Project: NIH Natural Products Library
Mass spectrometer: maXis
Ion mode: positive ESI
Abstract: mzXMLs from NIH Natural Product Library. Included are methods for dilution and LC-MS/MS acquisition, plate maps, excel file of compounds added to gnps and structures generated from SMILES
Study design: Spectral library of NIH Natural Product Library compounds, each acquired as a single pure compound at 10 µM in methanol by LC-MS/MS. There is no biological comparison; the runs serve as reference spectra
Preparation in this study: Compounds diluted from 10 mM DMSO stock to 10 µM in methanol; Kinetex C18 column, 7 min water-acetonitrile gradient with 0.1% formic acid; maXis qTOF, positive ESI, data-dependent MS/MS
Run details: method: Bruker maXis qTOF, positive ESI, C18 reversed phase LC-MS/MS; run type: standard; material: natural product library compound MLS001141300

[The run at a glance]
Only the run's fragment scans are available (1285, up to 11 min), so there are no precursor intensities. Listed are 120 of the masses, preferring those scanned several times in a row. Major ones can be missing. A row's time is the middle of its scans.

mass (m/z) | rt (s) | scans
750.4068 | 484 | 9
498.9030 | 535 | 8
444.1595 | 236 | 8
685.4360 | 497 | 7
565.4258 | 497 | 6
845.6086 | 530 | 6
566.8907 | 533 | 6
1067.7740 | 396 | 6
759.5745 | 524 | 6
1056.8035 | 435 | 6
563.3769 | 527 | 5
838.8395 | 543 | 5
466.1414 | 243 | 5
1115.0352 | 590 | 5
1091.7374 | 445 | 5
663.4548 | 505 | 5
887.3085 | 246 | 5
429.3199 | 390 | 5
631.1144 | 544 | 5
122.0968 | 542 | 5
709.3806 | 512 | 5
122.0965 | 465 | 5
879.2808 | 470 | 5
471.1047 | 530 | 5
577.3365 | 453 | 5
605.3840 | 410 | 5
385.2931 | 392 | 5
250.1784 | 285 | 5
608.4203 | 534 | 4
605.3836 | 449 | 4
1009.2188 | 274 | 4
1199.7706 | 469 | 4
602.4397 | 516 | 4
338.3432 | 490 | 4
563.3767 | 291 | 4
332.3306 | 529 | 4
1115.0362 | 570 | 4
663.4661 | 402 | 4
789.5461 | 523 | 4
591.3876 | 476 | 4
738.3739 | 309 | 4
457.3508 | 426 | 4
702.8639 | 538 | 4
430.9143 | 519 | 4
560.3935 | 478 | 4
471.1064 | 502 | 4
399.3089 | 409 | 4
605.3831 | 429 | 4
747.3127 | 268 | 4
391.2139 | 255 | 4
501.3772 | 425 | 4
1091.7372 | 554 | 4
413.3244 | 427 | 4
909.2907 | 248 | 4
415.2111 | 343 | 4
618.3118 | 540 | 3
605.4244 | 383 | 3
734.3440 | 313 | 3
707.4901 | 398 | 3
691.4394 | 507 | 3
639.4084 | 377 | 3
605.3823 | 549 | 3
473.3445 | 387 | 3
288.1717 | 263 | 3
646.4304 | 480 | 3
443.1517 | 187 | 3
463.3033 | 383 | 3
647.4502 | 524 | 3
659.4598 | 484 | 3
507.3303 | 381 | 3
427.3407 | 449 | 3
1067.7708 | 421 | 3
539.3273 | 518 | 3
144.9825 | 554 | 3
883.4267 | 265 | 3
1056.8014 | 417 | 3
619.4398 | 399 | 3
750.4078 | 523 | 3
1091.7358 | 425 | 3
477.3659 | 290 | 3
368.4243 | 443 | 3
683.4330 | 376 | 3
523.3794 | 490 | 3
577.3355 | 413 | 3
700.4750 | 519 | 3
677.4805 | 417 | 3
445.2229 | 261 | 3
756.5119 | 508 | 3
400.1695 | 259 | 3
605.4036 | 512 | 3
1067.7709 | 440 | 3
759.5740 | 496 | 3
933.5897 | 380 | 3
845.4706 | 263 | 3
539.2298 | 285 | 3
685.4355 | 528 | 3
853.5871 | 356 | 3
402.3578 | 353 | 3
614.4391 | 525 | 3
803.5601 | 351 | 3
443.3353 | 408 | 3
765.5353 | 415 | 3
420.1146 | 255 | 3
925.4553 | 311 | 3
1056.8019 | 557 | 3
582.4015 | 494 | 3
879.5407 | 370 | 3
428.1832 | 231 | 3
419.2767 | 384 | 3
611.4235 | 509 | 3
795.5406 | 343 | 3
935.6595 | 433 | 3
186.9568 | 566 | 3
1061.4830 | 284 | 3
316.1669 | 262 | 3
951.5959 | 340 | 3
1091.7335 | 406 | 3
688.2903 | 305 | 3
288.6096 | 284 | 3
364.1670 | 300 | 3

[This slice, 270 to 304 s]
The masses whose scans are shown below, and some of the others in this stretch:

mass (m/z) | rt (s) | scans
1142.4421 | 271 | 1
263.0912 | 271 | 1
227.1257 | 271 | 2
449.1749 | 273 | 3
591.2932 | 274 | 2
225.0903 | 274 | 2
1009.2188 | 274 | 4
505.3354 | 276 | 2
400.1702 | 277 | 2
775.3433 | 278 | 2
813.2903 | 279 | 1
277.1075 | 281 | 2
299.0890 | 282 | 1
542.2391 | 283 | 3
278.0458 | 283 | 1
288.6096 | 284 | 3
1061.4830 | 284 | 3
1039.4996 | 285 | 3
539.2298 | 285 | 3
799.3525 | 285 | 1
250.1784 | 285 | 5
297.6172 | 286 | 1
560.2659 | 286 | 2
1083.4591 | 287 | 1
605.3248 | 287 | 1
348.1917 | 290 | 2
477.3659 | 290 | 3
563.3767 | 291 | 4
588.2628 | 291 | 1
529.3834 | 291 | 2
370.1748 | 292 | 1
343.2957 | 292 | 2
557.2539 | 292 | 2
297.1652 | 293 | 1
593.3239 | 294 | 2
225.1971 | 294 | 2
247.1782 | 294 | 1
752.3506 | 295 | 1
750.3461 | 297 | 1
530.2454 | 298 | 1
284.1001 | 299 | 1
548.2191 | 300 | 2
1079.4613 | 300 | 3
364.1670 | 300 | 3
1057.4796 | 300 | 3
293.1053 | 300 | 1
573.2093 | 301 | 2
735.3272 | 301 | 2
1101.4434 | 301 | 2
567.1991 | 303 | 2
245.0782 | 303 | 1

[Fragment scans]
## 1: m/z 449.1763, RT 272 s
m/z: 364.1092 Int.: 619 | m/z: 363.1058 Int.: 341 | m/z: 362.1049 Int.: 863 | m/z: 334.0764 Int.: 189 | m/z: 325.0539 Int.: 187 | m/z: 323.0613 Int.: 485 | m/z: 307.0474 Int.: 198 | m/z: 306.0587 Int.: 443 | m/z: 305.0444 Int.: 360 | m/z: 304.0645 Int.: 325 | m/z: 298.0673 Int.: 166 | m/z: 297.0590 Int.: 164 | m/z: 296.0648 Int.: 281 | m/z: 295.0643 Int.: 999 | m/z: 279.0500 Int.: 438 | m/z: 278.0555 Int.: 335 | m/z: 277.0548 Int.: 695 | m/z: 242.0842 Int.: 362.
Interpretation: Likely formula C25H25ClN4O2 ([M+H]+, ion C25H26ClN4O2+).
Peak assignments:
  m/z 277.0548 C17H10ClN2+ (loss of C8H16N2O2)
  m/z 295.0643 C17H12ClN2O+ (loss of C8H14N2O)
  m/z 298.0673 C17H13ClNO2+ (loss of C8H13N3)
  m/z 304.0645 C18H11ClN3+ (loss of C7H15NO2)
  m/z 334.0764 C19H13ClN3O+ (loss of C6H13NO)
  m/z 362.1049 C21H17ClN3O+ (loss of C4H9NO)
  m/z 364.1092 C22H19ClNO2+ (loss of C3H7N3)
Chance of each structure for C25H25ClN4O2 [M+H]+:
  O=C(NCCCN1CCOCC1)c1cc2c([nH]c3ccccc32)c(-c2ccccc2Cl)n1, p=38%
  O=C(NCCCN1CCOCC1)c1cc2c([nH]c3ccccc32)c(-c2cccc(Cl)c2)n1, p=19%
  something else, p=43%

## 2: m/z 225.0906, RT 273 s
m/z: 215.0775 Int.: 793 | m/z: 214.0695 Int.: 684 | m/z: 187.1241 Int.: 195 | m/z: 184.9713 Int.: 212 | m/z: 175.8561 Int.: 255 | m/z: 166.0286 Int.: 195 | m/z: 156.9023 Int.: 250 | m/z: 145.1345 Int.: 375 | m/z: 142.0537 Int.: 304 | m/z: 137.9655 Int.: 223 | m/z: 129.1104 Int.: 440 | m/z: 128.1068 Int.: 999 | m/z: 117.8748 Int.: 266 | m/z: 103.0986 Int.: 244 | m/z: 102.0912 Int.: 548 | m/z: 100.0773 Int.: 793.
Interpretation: Losses from the precursor: SO3 to 145.1345.

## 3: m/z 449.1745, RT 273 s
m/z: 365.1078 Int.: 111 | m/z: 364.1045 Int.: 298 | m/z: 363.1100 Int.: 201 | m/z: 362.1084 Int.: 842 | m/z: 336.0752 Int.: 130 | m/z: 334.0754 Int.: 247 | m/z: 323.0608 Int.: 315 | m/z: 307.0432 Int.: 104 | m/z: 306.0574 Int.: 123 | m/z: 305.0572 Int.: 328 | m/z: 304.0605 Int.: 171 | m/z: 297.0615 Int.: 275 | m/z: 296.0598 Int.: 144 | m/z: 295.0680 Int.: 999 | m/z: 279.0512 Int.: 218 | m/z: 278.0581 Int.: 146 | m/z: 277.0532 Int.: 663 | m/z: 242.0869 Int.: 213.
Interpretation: Likely formula C25H25ClN4O2 ([M+H]+, ion C25H26ClN4O2+).
Peak assignments:
  m/z 277.0532 C17H10ClN2+ (loss of C8H16N2O2)
  m/z 296.0598 C16H11ClN3O+ (loss of C9H15NO)
  m/z 305.0572 C17H10ClN4+ (loss of C8H16O2)
  m/z 334.0754 C19H13ClN3O+ (loss of C6H13NO)
  m/z 362.1084 C21H17ClN3O+ (loss of C4H9NO)

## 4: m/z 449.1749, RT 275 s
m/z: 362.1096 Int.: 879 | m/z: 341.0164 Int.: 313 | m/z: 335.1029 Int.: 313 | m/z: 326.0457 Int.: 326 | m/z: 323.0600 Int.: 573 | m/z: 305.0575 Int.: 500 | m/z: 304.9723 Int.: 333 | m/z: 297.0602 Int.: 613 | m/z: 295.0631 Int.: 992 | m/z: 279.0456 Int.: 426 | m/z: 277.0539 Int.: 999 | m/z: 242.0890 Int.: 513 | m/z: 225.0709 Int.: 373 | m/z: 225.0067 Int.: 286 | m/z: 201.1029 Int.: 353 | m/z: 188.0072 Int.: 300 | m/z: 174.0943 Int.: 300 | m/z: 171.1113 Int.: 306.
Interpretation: Likely formula C25H25ClN4O2 ([M+H]+, ion C25H26ClN4O2+). A better scan would help confirm this.
Peak assignments:
  m/z 171.1113 C8H15N2O2+
  m/z 277.0539 C17H10ClN2+ (loss of C8H16N2O2)
  m/z 279.0456 C15H8ClN4+ (loss of C10H18O2)
  m/z 295.0631 C17H12ClN2O+ (loss of C8H14N2O)
  m/z 305.0575 C17H10ClN4+ (loss of C8H16O2)
  m/z 335.1029 C19H16ClN4+ (loss of C6H10O2)
  m/z 362.1096 C21H17ClN3O+ (loss of C4H9NO)
Chance of each structure for C25H25ClN4O2 [M+H]+:
  O=C(NCCCN1CCOCC1)c1cc2c([nH]c3ccccc32)c(-c2ccccc2Cl)n1, p=23%
  O=C(NCCCN1CCOCC1)c1cc2c([nH]c3ccccc32)c(-c2cccc(Cl)c2)n1, p=20%
  something else, p=57%

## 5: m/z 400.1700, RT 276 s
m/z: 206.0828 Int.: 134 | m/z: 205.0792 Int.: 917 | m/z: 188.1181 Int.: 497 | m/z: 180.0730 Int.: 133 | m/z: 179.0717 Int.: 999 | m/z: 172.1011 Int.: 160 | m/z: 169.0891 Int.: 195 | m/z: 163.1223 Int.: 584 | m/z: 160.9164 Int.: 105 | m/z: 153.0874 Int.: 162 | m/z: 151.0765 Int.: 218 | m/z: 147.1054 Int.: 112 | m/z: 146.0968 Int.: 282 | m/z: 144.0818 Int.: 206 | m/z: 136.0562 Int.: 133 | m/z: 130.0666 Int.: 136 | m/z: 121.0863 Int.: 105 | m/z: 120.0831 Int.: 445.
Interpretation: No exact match. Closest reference: a known compound, COc1ccc(C(=O)NC(=S)N2CCCCC2c2cccnc2)cc1OC ([M+H]+ 386.1533), shifted by +14.0157 (+CH2). 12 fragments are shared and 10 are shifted. That gives C21H25N3O3S ([M+H]+). Likely change: one more CH2 (methylated form or homolog). The link is tentative.
Peak assignments:
  m/z 120.0831 C5H14NS+
  m/z 130.0666 C9H8N+
  m/z 144.0818 C10H10N+
  m/z 146.0968 C10H12N+
  m/z 151.0765 C9H11O2+
  m/z 163.1223 C10H15N2+
  m/z 179.0717 C10H11O3+
  m/z 188.1181 C11H14N3+
  m/z 205.0792 C11H13N2S+ (loss of C10H13NO3)

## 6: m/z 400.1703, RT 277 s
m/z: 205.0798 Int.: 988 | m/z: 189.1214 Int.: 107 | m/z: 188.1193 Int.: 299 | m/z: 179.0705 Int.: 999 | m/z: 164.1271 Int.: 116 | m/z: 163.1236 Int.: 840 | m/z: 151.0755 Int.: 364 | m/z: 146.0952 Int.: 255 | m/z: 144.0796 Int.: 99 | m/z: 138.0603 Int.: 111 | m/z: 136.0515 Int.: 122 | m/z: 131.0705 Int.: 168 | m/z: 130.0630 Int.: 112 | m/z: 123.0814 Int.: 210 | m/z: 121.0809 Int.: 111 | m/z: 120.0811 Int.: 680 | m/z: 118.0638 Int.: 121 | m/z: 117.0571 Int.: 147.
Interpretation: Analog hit: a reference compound | COc1ccc(C(=O)NC(=S)N2CCCCC2c2cccnc2)cc1OC | [M+H]+ | delta +14.0157 | +CH2. 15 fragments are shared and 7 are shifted. Likely C21H25N3O3S, observed as [M+H]+. Probably one more CH2 (methylated form or homolog); the site is not known. The link is tentative.
Peak assignments:
  m/z 118.0638 C8H8N+
  m/z 120.0811 C8H10N+
  m/z 121.0809 C4H13N2S+
  m/z 123.0814 C8H11O+
  m/z 131.0705 C6H11O3+
  m/z 136.0515 C6H6N3O+
  m/z 144.0796 C10H10N+
  m/z 146.0952 C10H12N+
  m/z 151.0755 C9H11O2+
  m/z 163.1236 C10H15N2+
  m/z 179.0705 C10H11O3+
  m/z 188.1193 C11H14N3+
  m/z 205.0798 C11H13N2S+ (loss of C10H13NO3)

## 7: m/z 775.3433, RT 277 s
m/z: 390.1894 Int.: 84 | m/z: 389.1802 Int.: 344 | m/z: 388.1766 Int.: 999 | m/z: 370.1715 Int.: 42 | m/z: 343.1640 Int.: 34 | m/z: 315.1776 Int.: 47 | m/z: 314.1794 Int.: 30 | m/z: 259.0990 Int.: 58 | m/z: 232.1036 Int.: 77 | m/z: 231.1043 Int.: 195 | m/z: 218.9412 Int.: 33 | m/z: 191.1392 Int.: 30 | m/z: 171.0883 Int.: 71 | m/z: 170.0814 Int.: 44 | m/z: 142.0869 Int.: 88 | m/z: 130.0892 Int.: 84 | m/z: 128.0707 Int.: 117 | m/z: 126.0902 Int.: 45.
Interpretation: [2M+H]+ of C21H25NO6, probably CCCc1cc(=O)oc2cc(C)cc(OCC(=O)N3CCC(C(=O)O)CC3)c12. Another ion of the same compound would help confirm this.
Peak assignments:
  m/z 126.0902 C7H12NO+
  m/z 128.0707 C6H10NO2+
  m/z 142.0869 C7H12NO2+
  m/z 170.0814 C8H12NO3+
  m/z 259.0990 C15H15O4+
  m/z 370.1715 C14H28NO10+
  m/z 388.1766 C21H26NO6+

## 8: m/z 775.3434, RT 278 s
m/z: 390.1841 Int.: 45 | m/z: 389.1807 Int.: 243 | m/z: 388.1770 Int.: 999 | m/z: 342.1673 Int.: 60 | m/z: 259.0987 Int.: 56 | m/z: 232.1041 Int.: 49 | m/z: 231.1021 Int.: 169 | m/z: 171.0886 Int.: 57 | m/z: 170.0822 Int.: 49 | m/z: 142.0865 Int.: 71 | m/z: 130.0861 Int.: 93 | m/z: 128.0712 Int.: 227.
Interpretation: [2M+H]+ of C21H25NO6, probably CCCc1cc(=O)oc2cc(C)cc(OCC(=O)N3CCC(C(=O)O)CC3)c12. Another ion of the same compound would help confirm this.
Peak assignments:
  m/z 128.0712 C6H10NO2+
  m/z 130.0861 C6H12NO2+
  m/z 142.0865 C7H12NO2+
  m/z 170.0822 C8H12NO3+
  m/z 231.1021 C14H15O3+
  m/z 259.0987 C15H15O4+
  m/z 388.1770 C21H26NO6+

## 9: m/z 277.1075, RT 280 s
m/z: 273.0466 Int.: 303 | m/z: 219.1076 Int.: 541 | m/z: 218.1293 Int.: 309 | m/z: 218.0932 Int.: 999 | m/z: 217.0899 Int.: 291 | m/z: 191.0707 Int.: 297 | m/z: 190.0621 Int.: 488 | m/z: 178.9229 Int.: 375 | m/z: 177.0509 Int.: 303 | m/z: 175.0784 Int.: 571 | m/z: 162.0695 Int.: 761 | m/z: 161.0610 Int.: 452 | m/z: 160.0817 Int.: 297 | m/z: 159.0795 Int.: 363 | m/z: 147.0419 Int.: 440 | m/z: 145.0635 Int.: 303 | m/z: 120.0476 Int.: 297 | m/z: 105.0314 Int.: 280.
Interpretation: Likely formula C15H16O5 ([M+H]+, ion C15H17O5+). Some main peaks are unassigned, so the spectrum may be mixed.

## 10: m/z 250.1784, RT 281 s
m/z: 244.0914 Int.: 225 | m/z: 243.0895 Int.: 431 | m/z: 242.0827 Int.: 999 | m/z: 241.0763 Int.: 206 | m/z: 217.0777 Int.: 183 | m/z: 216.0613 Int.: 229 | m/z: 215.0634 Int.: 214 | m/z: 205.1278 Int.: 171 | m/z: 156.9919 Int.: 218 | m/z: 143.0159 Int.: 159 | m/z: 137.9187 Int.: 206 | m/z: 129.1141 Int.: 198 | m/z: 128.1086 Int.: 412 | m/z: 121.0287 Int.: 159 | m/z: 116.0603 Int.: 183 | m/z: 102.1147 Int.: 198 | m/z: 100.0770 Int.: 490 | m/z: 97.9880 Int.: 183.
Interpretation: Tentative composition C13H25NNaO2+. Another ion of the same compound would help confirm this. Some main peaks are unassigned, so the spectrum may be mixed.

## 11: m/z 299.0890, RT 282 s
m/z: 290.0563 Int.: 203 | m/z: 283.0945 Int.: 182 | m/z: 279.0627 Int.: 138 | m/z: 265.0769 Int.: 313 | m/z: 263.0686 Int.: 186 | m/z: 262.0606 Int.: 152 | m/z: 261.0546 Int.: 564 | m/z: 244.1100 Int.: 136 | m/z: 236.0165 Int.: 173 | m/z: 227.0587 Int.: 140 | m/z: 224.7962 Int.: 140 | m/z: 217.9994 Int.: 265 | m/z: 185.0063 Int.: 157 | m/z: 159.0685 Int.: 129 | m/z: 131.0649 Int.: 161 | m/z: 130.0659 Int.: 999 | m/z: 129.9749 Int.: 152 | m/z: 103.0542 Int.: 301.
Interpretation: Appears at about the same time as scan 9, and the two masses fit one molecule, C15H16O5, as [M+H]+ there and [M+Na]+ here. Without that clue: Tentative composition C17H15O5+. A better scan would help confirm this. Some main peaks are unassigned, so the spectrum may be mixed.

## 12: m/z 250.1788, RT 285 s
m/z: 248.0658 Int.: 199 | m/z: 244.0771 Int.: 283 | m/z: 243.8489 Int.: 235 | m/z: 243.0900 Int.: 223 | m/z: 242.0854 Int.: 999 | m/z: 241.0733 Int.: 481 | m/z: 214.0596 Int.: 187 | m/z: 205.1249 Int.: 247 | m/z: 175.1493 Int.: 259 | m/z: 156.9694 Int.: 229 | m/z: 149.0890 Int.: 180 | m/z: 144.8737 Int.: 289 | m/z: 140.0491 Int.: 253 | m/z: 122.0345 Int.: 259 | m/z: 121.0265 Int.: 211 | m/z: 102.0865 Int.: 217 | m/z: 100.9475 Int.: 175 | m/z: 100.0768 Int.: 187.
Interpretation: Tentative composition C13H25NNaO2+. Another ion of the same compound would help confirm this. Some main peaks are unassigned, so the spectrum may be mixed.

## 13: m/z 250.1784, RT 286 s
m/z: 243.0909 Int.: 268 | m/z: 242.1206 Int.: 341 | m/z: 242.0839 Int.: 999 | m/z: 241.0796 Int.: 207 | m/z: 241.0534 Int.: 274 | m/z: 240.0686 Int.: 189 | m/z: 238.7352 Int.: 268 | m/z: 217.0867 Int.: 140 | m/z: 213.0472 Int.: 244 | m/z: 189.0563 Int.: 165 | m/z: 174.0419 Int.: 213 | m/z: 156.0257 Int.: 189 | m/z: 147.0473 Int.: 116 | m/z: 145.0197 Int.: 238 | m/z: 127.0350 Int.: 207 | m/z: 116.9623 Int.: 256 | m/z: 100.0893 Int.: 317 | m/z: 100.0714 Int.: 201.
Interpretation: Tentative composition C13H25NNaO2+. Another ion of the same compound would help confirm this. Some main peaks are unassigned, so the spectrum may be mixed.

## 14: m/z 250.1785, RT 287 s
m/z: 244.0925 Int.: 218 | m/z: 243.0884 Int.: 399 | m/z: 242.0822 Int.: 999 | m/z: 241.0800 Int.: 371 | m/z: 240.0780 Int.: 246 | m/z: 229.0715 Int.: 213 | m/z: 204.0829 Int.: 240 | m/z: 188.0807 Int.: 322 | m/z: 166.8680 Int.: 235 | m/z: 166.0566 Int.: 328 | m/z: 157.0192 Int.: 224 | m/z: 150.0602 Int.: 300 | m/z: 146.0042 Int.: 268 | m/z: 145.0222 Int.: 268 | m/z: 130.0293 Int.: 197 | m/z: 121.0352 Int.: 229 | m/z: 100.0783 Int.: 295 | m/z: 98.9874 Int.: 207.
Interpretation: Tentative composition C13H25NNaO2+. Another ion of the same compound would help confirm this. Some main peaks are unassigned, so the spectrum may be mixed.

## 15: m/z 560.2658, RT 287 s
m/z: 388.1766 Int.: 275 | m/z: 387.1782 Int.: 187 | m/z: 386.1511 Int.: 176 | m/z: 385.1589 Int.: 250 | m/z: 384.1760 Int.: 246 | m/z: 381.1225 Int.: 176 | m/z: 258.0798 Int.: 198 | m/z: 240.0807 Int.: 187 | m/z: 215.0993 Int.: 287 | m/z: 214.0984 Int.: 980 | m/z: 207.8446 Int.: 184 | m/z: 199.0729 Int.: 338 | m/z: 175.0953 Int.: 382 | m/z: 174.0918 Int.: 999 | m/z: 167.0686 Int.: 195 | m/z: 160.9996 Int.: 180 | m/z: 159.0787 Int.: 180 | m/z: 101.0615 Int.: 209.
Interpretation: Tentative formulas, best first: C28H43NNaO7S+ 0.08.

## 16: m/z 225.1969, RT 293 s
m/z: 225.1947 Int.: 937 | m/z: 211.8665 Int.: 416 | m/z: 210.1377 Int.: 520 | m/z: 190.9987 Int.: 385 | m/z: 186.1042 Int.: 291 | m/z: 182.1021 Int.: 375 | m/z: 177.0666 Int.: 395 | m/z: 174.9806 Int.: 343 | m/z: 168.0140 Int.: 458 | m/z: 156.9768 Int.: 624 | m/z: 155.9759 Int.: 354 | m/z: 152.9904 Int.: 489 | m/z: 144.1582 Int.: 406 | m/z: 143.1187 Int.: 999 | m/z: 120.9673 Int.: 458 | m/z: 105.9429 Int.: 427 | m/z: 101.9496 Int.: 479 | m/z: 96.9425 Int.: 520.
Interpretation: The ion is C13H25N2O+. A better scan would help confirm this. Some main peaks are unassigned, so the spectrum may be mixed.

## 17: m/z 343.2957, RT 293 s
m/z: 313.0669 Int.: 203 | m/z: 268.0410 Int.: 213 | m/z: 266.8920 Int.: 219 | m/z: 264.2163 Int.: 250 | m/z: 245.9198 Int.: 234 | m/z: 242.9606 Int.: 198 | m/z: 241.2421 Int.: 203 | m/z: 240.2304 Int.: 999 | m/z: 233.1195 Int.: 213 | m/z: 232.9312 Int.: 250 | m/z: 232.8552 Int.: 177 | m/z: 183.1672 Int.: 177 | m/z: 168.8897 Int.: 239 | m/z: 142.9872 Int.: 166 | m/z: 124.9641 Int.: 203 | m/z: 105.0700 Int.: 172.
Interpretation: The ion is C19H39N2O3+. Some main peaks are unassigned, so the spectrum may be mixed.

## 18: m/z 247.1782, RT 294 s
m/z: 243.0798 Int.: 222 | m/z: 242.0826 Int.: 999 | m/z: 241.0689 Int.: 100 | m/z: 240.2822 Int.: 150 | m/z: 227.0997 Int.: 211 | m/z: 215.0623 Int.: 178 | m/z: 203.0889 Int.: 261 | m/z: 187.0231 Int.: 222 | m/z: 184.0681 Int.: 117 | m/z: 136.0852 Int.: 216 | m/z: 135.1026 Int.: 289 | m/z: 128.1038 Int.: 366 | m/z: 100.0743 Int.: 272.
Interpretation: The ion is C13H24N2NaO+. Another ion of the same compound would help confirm this. Some main peaks are unassigned, so the spectrum may be mixed.

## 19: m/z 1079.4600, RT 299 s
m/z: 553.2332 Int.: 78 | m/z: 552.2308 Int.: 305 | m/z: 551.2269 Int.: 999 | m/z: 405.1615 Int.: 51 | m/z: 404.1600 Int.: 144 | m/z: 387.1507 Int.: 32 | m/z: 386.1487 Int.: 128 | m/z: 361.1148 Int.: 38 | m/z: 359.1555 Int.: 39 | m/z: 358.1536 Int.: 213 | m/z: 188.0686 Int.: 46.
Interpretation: Tentative composition C60H64N8NaO10+. Another ion of the same compound would help confirm this. Some main peaks are unassigned, so the spectrum may be mixed.

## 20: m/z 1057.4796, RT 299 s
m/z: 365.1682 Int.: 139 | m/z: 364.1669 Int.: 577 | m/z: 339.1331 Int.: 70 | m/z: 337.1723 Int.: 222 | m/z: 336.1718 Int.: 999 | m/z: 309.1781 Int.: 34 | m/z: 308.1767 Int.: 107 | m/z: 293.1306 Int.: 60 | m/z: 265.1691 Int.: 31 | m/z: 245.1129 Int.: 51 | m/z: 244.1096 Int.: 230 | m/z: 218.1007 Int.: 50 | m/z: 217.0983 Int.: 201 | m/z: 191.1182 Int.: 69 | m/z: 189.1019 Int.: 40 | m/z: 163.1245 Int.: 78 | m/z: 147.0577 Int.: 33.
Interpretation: [2M+H]+ of C30H32N4O5; a weak lead is CCC(C)C(NC(=O)C1Cc2c([nH]c3ccccc23)C2c3ccccc3C(=O)N12)C(=O)N1CCCC1C(=O)O or something close to it. Another ion of the same compound would help confirm this.
Peak assignments:
  m/z 163.1245 C10H15N2+
  m/z 191.1182 C11H15N2O+
  m/z 217.0983 C12H13N2O2+
  m/z 244.1096 C13H14N3O2+
  m/z 308.1767 C19H22N3O+

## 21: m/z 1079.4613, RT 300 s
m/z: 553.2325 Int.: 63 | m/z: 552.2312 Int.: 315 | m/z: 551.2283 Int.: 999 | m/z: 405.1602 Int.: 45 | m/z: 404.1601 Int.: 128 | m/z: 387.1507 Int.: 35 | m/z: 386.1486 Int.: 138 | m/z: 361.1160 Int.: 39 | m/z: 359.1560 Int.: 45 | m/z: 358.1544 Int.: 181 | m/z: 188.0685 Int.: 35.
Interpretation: Comes out with scan 20, and together they fit one molecule, C30H32N4O5, as [2M+H]+ there and [2M+Na]+ here. That would make the ion C60H64N8NaO10+.

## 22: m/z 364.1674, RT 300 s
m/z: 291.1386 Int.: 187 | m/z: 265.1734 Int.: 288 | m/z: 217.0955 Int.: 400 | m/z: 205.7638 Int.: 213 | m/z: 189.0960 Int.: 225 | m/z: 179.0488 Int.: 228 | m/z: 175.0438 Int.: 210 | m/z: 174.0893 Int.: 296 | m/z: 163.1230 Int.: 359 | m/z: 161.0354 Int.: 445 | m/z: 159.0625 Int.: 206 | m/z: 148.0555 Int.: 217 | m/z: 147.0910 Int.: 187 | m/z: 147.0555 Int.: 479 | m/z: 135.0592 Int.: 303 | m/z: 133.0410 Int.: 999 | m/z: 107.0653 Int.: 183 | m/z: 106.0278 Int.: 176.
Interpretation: Tentative formulas, best first: C18H26N3O3S+ 0.18.

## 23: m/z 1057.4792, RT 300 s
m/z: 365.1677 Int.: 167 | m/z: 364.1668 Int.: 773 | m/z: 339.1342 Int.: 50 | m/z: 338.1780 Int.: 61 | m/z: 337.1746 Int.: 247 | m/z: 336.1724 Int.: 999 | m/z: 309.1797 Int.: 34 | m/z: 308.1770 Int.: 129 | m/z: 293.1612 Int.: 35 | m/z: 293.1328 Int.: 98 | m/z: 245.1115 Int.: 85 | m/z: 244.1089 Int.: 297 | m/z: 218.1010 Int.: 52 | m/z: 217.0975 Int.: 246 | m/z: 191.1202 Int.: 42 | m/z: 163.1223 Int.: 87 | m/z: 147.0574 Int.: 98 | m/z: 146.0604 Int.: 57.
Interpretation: [2M+H]+ of C30H32N4O5; a weak lead is CC(C)CC(NC(=O)C1Cc2c([nH]c3ccccc23)C2c3ccccc3C(=O)N12)C(=O)N1CCCC1C(=O)O or something close to it. Another ion of the same compound would help confirm this.
Peak assignments:
  m/z 146.0604 C9H8NO+
  m/z 147.0574 C8H7N2O+
  m/z 163.1223 C10H15N2+
  m/z 191.1202 C11H15N2O+
  m/z 244.1089 C13H14N3O2+
  m/z 308.1770 C19H22N3O+

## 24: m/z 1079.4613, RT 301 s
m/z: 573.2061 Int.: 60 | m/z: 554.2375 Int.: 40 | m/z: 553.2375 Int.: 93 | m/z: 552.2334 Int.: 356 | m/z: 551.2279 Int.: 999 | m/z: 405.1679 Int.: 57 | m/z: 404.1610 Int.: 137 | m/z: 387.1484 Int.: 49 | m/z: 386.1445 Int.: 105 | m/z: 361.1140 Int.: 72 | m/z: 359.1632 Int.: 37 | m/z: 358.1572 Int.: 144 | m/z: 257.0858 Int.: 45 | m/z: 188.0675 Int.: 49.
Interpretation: Appears at about the same time as scan 20, and together they fit one molecule, C30H32N4O5, as [2M+H]+ there and [2M+Na]+ here. So this ion is probably C60H64N8NaO10+.

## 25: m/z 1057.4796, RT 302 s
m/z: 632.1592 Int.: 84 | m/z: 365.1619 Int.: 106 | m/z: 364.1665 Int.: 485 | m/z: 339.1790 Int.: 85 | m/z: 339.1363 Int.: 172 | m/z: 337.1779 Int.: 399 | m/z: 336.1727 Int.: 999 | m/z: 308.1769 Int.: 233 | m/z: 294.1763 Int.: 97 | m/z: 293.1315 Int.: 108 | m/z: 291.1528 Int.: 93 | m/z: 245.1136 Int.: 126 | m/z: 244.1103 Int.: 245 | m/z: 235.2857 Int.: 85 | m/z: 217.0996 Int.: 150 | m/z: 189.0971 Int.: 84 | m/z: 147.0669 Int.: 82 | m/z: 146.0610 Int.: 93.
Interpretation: Tentative composition C60H65N8O10+. Another ion of the same compound would help confirm this.
Peak assignments:
  m/z 146.0610 C9H8NO+
  m/z 294.1763 C10H24N5O5+
  m/z 308.1769 C19H22N3O+

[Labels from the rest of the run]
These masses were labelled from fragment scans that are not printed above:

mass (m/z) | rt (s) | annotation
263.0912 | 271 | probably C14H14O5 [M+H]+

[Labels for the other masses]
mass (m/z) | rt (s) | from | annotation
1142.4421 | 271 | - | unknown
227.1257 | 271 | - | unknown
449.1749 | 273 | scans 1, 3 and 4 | probably C25H25ClN4O2 [M+H]+
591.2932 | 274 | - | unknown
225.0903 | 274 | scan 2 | unknown
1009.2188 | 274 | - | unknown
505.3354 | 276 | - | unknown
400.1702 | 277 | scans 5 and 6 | probably C21H25N3O3S [M+H]+
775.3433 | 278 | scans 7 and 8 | likely CCCc1cc(=O)oc2cc(C)cc(OCC(=O)N3CCC(C(=O)O)CC3)c12, C21H25NO6 [2M+H]+
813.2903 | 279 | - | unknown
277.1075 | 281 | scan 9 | probably C15H16O5 [M+H]+ (the spectrum may be mixed)
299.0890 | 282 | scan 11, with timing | tentatively C17H15O5+ (the spectrum may be mixed), though it may just be [M+Na]+ of the molecule that gives 277.1075 (C15H16O5)
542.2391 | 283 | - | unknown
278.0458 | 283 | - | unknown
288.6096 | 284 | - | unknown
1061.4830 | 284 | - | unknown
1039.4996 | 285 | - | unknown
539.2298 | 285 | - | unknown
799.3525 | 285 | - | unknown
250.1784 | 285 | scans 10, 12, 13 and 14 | tentatively C13H25NNaO2+ (the spectrum may be mixed)
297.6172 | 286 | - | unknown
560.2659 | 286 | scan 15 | unknown
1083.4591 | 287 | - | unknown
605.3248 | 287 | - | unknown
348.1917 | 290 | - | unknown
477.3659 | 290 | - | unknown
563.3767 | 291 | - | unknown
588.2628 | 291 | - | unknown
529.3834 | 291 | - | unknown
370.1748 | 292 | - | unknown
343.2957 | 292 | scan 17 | probably C19H39N2O3+ (the spectrum may be mixed)
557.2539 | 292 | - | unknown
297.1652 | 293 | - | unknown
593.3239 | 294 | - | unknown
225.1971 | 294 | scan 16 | probably C13H25N2O+ (the spectrum may be mixed)
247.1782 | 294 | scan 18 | probably C13H24N2NaO+ (the spectrum may be mixed)
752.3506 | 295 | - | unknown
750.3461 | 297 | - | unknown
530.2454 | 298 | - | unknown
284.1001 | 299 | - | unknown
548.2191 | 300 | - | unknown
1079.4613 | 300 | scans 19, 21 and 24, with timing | probably [2M+Na]+ of the molecule that gives 1057.4796 (C30H32N4O5)
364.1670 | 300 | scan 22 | unknown
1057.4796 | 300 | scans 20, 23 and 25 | tentatively CCC(C)C(NC(=O)C1Cc2c([nH]c3ccccc23)C2c3ccccc3C(=O)N12)C(=O)N1CCCC1C(=O)O or an isomer, C30H32N4O5 [2M+H]+
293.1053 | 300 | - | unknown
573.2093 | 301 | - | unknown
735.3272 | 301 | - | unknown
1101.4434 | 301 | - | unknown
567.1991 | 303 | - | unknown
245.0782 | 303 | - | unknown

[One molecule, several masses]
- At 300 s, 2 masses probably come from one molecule, tentatively CCC(C)C(NC(=O)C1Cc2c([nH]c3ccccc23)C2c3ccccc3C(=O)N12)C(=O)N1CCCC1C(=O)O or an isomer (C30H32N4O5): 1057.4796 [2M+H]+ and 1079.4613 [2M+Na]+.